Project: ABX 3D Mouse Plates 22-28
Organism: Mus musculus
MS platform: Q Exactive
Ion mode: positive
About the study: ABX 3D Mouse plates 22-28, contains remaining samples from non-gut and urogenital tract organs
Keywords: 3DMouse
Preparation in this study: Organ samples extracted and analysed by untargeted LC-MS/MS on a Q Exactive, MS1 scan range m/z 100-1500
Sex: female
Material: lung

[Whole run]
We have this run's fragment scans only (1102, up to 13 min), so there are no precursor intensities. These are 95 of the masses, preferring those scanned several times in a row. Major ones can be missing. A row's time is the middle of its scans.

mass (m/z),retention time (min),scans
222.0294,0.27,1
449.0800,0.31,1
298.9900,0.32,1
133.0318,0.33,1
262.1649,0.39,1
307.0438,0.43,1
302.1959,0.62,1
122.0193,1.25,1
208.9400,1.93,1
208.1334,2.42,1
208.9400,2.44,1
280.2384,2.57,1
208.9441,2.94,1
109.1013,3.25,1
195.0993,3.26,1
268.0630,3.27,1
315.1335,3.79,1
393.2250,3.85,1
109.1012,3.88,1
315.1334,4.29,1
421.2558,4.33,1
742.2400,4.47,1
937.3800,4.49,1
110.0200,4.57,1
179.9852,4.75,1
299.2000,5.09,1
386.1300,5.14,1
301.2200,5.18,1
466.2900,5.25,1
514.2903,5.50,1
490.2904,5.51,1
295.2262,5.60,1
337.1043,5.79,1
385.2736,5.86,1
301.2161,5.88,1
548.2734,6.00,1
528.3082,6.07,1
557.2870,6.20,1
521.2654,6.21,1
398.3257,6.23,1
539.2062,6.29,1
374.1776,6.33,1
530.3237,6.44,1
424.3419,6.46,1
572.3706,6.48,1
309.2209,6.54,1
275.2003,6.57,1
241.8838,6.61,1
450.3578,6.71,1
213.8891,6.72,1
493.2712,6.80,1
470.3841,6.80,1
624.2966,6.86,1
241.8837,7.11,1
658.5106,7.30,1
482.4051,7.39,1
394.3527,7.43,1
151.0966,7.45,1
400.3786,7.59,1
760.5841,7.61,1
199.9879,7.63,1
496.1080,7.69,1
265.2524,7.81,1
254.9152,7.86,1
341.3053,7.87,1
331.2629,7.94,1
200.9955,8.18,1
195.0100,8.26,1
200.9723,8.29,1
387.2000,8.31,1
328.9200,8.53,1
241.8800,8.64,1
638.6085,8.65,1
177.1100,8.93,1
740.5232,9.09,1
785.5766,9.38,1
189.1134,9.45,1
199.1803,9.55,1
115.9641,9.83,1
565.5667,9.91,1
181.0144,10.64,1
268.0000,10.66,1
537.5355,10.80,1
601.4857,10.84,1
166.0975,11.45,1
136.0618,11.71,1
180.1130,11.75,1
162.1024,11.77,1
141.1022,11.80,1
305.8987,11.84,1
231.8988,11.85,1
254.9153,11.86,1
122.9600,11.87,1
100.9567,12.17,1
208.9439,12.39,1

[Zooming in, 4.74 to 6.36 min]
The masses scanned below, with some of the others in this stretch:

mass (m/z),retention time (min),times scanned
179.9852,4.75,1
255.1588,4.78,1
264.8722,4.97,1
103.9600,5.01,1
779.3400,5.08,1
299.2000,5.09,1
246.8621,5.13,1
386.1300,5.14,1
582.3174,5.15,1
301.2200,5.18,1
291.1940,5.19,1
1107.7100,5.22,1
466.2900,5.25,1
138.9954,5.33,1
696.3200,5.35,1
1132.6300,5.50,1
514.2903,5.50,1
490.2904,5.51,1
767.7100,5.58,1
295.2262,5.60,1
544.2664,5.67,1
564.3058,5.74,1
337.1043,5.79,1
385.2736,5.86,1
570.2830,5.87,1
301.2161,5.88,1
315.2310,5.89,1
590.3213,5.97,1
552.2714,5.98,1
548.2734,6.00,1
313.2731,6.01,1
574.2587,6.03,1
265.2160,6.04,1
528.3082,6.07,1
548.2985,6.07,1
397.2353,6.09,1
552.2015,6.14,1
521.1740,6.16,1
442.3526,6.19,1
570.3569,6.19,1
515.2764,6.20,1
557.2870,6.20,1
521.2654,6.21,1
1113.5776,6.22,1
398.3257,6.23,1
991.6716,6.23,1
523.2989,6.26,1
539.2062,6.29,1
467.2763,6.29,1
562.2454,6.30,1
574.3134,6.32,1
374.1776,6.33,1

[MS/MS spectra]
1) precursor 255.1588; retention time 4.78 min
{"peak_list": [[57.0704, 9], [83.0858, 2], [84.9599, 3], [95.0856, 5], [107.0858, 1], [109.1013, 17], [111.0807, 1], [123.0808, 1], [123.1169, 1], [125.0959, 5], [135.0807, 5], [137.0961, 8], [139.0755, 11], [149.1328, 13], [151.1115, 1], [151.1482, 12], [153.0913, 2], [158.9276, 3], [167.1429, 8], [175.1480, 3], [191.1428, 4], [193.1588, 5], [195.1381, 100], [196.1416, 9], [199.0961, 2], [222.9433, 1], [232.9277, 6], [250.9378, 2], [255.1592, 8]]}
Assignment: C14H23O4+; most likely C14H22O4 as [M+H]+. No structure assigned. (p = 0.91).
Peak assignments: 255.1592 = precursor; 195.1381 = C12H19O2+ (C2H4O2 lost); 193.1588 = C13H21O+ (CH2O3 lost); 191.1428 = C13H19O+ (CH2O2 + H2O lost); 167.1429 = C11H19O+ (C3H4O3 lost); 151.1482 = C11H19+ (C3H4O4 lost); 149.1328 = C11H17+ (C3H6O4 lost); 139.0755 = C8H11O2+ (C6H12O2 lost); 137.0961 = C9H13O+ (C5H10O3 lost); 135.0807 = C9H11O+ (C5H12O3 lost); 125.0959 = C8H13O+ (C6H10O3 lost); 109.1013 = C8H13+ (C6H10O4 lost); 95.0856 = C7H11+ (C7H12O4 lost); 57.0704 = C4H9+ (C10H14O4 lost)

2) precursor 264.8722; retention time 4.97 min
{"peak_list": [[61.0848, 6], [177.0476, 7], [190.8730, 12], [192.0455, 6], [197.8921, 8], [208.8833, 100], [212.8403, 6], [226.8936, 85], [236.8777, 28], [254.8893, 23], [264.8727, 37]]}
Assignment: Reads as inorganic or metal-containing ion. (p = 0.80)

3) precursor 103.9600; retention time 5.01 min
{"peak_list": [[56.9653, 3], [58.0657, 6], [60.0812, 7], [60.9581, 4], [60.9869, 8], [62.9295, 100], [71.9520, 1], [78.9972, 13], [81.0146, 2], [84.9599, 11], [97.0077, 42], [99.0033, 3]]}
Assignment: Reads as inorganic or metal-containing ion. (p = 0.80)

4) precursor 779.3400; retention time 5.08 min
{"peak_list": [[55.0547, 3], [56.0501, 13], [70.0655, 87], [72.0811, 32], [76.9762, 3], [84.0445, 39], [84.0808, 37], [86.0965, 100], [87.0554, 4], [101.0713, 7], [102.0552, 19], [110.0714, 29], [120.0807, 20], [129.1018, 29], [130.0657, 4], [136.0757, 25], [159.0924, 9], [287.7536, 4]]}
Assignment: Low-mass fragments fit 159.0924 C10H11N2+, 136.0757 C8H10NO+, 120.0807 C8H10N+, 110.0714 C5H8N3+, 102.0552 C4H8NO2+, 101.0713 C4H9N2O+, 86.0965 C5H12N+, 84.0808 C5H10N+, 84.0445 C4H6NO+, 72.0811 C4H10N+, 70.0655 C4H8N+, 56.0501 C3H6N+. Possible markers: 136.0757 (tyrosine immonium), 120.0807 (phenylalanine immonium), 110.0714 (histidine immonium).

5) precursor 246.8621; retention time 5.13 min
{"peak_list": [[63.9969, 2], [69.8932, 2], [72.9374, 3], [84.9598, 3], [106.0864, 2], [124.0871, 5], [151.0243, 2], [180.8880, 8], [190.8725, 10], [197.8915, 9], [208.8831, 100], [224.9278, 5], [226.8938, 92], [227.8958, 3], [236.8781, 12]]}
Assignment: Reads as inorganic or metal-containing ion. (p = 0.80)

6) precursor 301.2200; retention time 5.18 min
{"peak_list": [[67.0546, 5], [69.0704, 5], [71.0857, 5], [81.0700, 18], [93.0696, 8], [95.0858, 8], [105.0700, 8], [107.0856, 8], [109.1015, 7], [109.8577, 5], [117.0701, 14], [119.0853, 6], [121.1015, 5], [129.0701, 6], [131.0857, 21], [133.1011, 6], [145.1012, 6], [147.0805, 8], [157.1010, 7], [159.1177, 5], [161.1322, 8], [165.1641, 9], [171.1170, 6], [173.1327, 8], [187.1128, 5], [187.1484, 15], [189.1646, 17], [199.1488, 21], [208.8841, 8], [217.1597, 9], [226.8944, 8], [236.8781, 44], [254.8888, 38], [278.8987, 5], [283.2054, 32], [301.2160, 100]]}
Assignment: Low-mass fragments fit 165.1641 C12H21+, 109.1015 C8H13+, 95.0858 C7H11+, 93.0696 C7H9+, 81.0700 C6H9+, 71.0857 C5H11+, 69.0704 C5H9+, 67.0546 C5H7+.

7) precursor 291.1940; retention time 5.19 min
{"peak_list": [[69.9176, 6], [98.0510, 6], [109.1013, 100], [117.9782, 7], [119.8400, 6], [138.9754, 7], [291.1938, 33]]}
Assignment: Best ion formula, uncertain: C18H27O3+. This scan alone may not settle the call. (p = 0.81).
Peak assignments: 291.1938 = precursor; 109.1013 = C8H13+ (C10H14O3 lost)

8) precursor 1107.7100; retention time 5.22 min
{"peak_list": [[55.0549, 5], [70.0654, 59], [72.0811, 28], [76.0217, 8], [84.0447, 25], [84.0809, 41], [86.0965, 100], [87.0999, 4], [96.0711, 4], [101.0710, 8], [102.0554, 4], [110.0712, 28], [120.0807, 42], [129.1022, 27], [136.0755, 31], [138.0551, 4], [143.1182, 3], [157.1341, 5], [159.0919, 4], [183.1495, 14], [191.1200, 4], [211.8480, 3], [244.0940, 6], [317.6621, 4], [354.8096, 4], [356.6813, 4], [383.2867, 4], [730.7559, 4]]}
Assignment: Low-mass fragments fit 136.0755 C8H10NO+, 129.1022 C6H13N2O+, 120.0807 C8H10N+, 110.0712 C5H8N3+, 101.0710 C4H9N2O+, 86.0965 C5H12N+, 84.0809 C5H10N+, 84.0447 C4H6NO+, 72.0811 C4H10N+, 70.0654 C4H8N+, 55.0549 C4H7+. Possible markers: 136.0755 (tyrosine immonium), 120.0807 (phenylalanine immonium), 110.0712 (histidine immonium).

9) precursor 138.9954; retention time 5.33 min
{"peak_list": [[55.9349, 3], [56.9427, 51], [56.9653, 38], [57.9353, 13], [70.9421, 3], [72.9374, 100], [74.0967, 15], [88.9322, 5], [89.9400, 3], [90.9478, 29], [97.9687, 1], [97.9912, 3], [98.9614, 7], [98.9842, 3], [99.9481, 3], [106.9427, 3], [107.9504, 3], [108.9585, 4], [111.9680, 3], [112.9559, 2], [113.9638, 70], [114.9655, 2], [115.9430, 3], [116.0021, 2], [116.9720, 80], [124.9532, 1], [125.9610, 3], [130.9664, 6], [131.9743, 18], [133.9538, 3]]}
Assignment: Reads as inorganic or metal-containing ion. (p = 0.80)

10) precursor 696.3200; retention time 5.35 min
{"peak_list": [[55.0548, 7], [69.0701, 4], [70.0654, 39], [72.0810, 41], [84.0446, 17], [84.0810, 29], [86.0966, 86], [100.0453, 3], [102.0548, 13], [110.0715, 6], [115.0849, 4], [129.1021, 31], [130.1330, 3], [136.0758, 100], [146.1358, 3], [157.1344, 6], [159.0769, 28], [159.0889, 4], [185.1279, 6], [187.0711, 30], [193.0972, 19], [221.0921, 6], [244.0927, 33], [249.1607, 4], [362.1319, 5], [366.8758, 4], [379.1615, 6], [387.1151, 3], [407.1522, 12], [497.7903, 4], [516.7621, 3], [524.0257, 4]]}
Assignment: Low-mass fragments fit 159.0769 C6H11N2O3+, 136.0758 C8H10NO+, 129.1021 C6H13N2O+, 110.0715 C5H8N3+, 102.0548 C4H8NO2+, 86.0966 C5H12N+, 84.0810 C5H10N+, 84.0446 C4H6NO+, 72.0810 C4H10N+, 70.0654 C4H8N+, 55.0548 C4H7+. Possible markers: 136.0758 (tyrosine immonium), 86.0966 (leucine or isoleucine immonium), 84.0810 (lysine or pipecolate immonium).

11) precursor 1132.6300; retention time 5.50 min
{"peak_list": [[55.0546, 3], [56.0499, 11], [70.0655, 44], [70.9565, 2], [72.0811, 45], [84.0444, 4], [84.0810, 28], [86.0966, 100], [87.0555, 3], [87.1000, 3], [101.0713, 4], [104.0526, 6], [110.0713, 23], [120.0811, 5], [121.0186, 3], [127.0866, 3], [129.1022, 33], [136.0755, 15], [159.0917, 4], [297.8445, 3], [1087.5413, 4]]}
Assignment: Low-mass fragments fit 136.0755 C8H10NO+, 129.1022 C6H13N2O+, 120.0811 C8H10N+, 110.0713 C5H8N3+, 86.0966 C5H12N+, 84.0810 C5H10N+, 72.0811 C4H10N+, 70.0655 C4H8N+, 56.0499 C3H6N+. Possible markers: 136.0755 (tyrosine immonium), 110.0713 (histidine immonium), 86.0966 (leucine or isoleucine immonium).

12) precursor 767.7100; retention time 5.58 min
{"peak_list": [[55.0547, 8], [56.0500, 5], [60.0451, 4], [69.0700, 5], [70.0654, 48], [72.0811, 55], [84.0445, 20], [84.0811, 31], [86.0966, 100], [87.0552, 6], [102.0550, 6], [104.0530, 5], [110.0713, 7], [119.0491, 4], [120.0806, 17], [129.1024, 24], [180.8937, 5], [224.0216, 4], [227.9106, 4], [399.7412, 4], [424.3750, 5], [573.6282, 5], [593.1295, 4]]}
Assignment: Low-mass fragments fit 129.1024 C6H13N2O+, 120.0806 C8H10N+, 110.0713 C5H8N3+, 102.0550 C4H8NO2+, 87.0552 C3H7N2O+, 86.0966 C5H12N+, 84.0811 C5H10N+, 84.0445 C4H6NO+, 72.0811 C4H10N+, 70.0654 C4H8N+, 69.0700 C5H9+, 56.0500 C3H6N+, 55.0547 C4H7+. Possible markers: 120.0806 (phenylalanine immonium), 86.0966 (leucine or isoleucine immonium), 84.0811 (lysine or pipecolate immonium).

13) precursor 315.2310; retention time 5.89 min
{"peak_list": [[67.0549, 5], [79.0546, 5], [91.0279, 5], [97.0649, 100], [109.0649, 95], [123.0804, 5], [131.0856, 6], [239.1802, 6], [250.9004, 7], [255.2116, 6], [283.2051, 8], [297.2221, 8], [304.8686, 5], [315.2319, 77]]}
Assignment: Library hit: progesterone; C21H30O2; [M+H]+; CC(=O)C1CCC2C3CCC4=CC(=O)CCC4(C)C3CCC12C. The isomer CC(=O)C1CCC2C3CC=C4CC(=O)CCC4(C)C3CCC12C fits about as well. (Steroids and steroid derivatives).
Peak assignments: 315.2319 = precursor; 297.2221 = C21H29O+ (H2O lost); 255.2116 = C19H27+ (C2H4O2 lost); 123.0804 = C8H11O+ (C13H20O lost); 109.0649 = C7H9O+; 97.0649 = C6H9O+

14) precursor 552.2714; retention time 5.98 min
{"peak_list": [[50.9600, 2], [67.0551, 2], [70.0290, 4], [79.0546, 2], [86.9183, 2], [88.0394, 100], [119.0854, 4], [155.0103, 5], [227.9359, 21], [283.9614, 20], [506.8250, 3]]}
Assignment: Composition C28H43NO8P+; not identified further. Another ion of the same compound would help confirm this. (p = 0.90).
Peak assignments: 155.0103 = C3H8O5P+; 119.0854 = C9H11+; 88.0394 = C3H6NO2+; 70.0290 = C3H4NO+

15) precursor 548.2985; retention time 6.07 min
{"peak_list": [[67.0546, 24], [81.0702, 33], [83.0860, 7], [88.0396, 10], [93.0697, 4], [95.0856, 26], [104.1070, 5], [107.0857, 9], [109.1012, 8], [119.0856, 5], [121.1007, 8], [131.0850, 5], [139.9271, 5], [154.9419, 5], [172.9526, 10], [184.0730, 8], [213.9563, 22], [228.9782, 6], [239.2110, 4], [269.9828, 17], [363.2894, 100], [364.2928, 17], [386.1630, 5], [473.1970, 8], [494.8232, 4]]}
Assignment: Composition C26H47NO9P+; not identified further. (p = 0.99). Class: Glycerophospholipids.
Peak assignments: 363.2894 = C23H39O3+ (C3H8NO6P lost); 184.0730 = C5H15NO4P+; 131.0850 = C10H11+; 121.1007 = C9H13+; 119.0856 = C9H11+; 109.1012 = C8H13+; 107.0857 = C8H11+; 104.1070 = C5H14NO+; 95.0856 = C7H11+; 93.0697 = C7H9+; 88.0396 = C3H6NO2+; 83.0860 = C6H11+; 81.0702 = C6H9+; 67.0546 = C5H7+

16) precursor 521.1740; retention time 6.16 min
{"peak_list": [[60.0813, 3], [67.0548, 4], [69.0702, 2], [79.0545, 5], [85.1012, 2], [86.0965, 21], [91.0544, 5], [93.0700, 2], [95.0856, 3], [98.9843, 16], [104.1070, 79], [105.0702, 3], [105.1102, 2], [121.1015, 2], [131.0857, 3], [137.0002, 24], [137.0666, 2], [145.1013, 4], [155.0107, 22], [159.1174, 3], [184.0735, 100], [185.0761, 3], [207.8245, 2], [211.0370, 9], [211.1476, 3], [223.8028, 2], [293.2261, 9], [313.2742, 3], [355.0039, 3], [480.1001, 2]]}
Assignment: Candidate ion formulas, none certain: C18H34ClN2O13+, score 0.10. Low-mass fragments fit 104.1070 C5H14NO+, 86.0965 C5H12N+. Possible markers: 104.1070 (choline).

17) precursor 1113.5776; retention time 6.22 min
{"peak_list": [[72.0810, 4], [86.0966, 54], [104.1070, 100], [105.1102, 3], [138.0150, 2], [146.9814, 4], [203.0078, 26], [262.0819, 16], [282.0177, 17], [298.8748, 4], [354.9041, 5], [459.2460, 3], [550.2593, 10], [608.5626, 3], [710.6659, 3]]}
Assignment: Low-mass fragments fit 104.1070 C5H14NO+, 86.0966 C5H12N+. Possible markers: 104.1070 (choline), 86.0966 (leucine or isoleucine immonium).

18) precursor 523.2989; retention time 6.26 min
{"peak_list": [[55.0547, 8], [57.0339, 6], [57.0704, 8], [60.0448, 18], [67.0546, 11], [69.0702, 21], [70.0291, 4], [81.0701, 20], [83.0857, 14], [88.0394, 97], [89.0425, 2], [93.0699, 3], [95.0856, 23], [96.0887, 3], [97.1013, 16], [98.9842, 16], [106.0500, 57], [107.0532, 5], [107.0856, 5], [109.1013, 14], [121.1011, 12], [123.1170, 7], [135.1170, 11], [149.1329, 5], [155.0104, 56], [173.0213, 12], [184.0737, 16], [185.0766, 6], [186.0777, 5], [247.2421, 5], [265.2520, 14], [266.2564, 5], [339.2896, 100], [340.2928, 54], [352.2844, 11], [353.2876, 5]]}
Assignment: Candidate ion formulas, none certain: C25H44N2NaO8+, score 0.22. Low-mass fragments fit 135.1170 C10H15+, 123.1170 C9H15+, 121.1011 C9H13+, 109.1013 C8H13+, 106.0500 C3H8NO3+, 97.1013 C7H13+, 95.0856 C7H11+, 88.0394 C3H6NO2+, 83.0857 C6H11+, 81.0701 C6H9+, 69.0702 C5H9+, 67.0546 C5H7+, 60.0448 C2H6NO+, 57.0704 C4H9+, 57.0339 C3H5O+, 55.0547 C4H7+.

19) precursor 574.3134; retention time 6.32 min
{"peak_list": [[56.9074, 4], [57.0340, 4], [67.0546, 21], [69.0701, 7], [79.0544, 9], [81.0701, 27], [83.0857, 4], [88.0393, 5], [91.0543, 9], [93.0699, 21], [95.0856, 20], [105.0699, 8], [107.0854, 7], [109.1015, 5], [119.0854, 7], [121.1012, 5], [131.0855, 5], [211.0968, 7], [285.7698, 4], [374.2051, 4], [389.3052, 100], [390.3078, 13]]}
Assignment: Composition C28H49NO9P+; not identified further. (p = 0.99). Class: Glycerophospholipids.
Peak assignments: 389.3052 = C25H41O3+ (C3H8NO6P lost); 211.0968 = C11H15O4+; 131.0855 = C10H11+; 121.1012 = C9H13+; 119.0854 = C9H11+; 109.1015 = C8H13+; 107.0854 = C8H11+; 105.0699 = C8H9+; 95.0856 = C7H11+; 93.0699 = C7H9+; 91.0543 = C7H7+; 88.0393 = C3H6NO2+; 81.0701 = C6H9+; 79.0544 = C6H7+; 69.0701 = C5H9+; 67.0546 = C5H7+

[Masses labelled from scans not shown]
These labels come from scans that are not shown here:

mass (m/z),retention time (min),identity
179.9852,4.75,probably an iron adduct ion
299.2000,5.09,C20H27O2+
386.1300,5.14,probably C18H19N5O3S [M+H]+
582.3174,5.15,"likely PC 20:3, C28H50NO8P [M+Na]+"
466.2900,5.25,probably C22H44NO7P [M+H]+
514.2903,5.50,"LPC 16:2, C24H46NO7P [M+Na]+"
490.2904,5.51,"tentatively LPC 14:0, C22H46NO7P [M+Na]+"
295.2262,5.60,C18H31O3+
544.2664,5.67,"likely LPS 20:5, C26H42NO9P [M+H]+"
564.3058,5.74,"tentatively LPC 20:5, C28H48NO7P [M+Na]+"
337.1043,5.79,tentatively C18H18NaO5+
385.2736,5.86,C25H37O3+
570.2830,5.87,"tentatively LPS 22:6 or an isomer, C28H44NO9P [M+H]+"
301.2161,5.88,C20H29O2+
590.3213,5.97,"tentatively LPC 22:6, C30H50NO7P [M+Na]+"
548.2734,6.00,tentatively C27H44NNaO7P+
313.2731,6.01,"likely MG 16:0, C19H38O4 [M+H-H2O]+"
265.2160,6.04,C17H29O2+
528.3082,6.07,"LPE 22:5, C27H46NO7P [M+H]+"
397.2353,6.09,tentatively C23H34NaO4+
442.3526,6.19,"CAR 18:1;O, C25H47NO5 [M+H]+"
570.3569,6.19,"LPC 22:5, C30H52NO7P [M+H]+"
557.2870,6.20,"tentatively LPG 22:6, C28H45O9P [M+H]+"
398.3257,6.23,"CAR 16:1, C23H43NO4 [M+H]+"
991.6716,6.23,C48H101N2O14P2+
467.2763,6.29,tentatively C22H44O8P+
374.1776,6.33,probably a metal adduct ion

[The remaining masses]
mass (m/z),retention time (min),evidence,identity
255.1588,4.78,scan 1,probably C14H22O4 [M+H]+
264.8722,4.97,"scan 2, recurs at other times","probably an inorganic or metal-containing ion (perhaps background, or a peak's tail)"
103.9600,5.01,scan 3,probably an inorganic or metal-containing ion
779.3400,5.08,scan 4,unassigned
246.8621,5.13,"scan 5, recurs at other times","probably an inorganic or metal-containing ion (perhaps background, or a peak's tail)"
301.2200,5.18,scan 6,unassigned
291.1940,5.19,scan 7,tentatively C18H27O3+
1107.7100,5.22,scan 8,unassigned
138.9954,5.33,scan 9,probably an inorganic or metal-containing ion
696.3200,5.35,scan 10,unassigned
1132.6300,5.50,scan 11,unassigned
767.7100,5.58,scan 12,unassigned
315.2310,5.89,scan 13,"putatively progesterone or an isomer, C21H30O2 [M+H]+"
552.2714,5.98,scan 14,probably C28H43NO8P+
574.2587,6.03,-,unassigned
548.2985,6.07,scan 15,C26H47NO9P+
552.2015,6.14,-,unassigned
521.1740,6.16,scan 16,unassigned
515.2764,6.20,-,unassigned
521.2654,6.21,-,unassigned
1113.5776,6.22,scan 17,unassigned
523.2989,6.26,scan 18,unassigned
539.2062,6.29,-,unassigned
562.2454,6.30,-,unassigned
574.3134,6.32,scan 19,C28H49NO9P+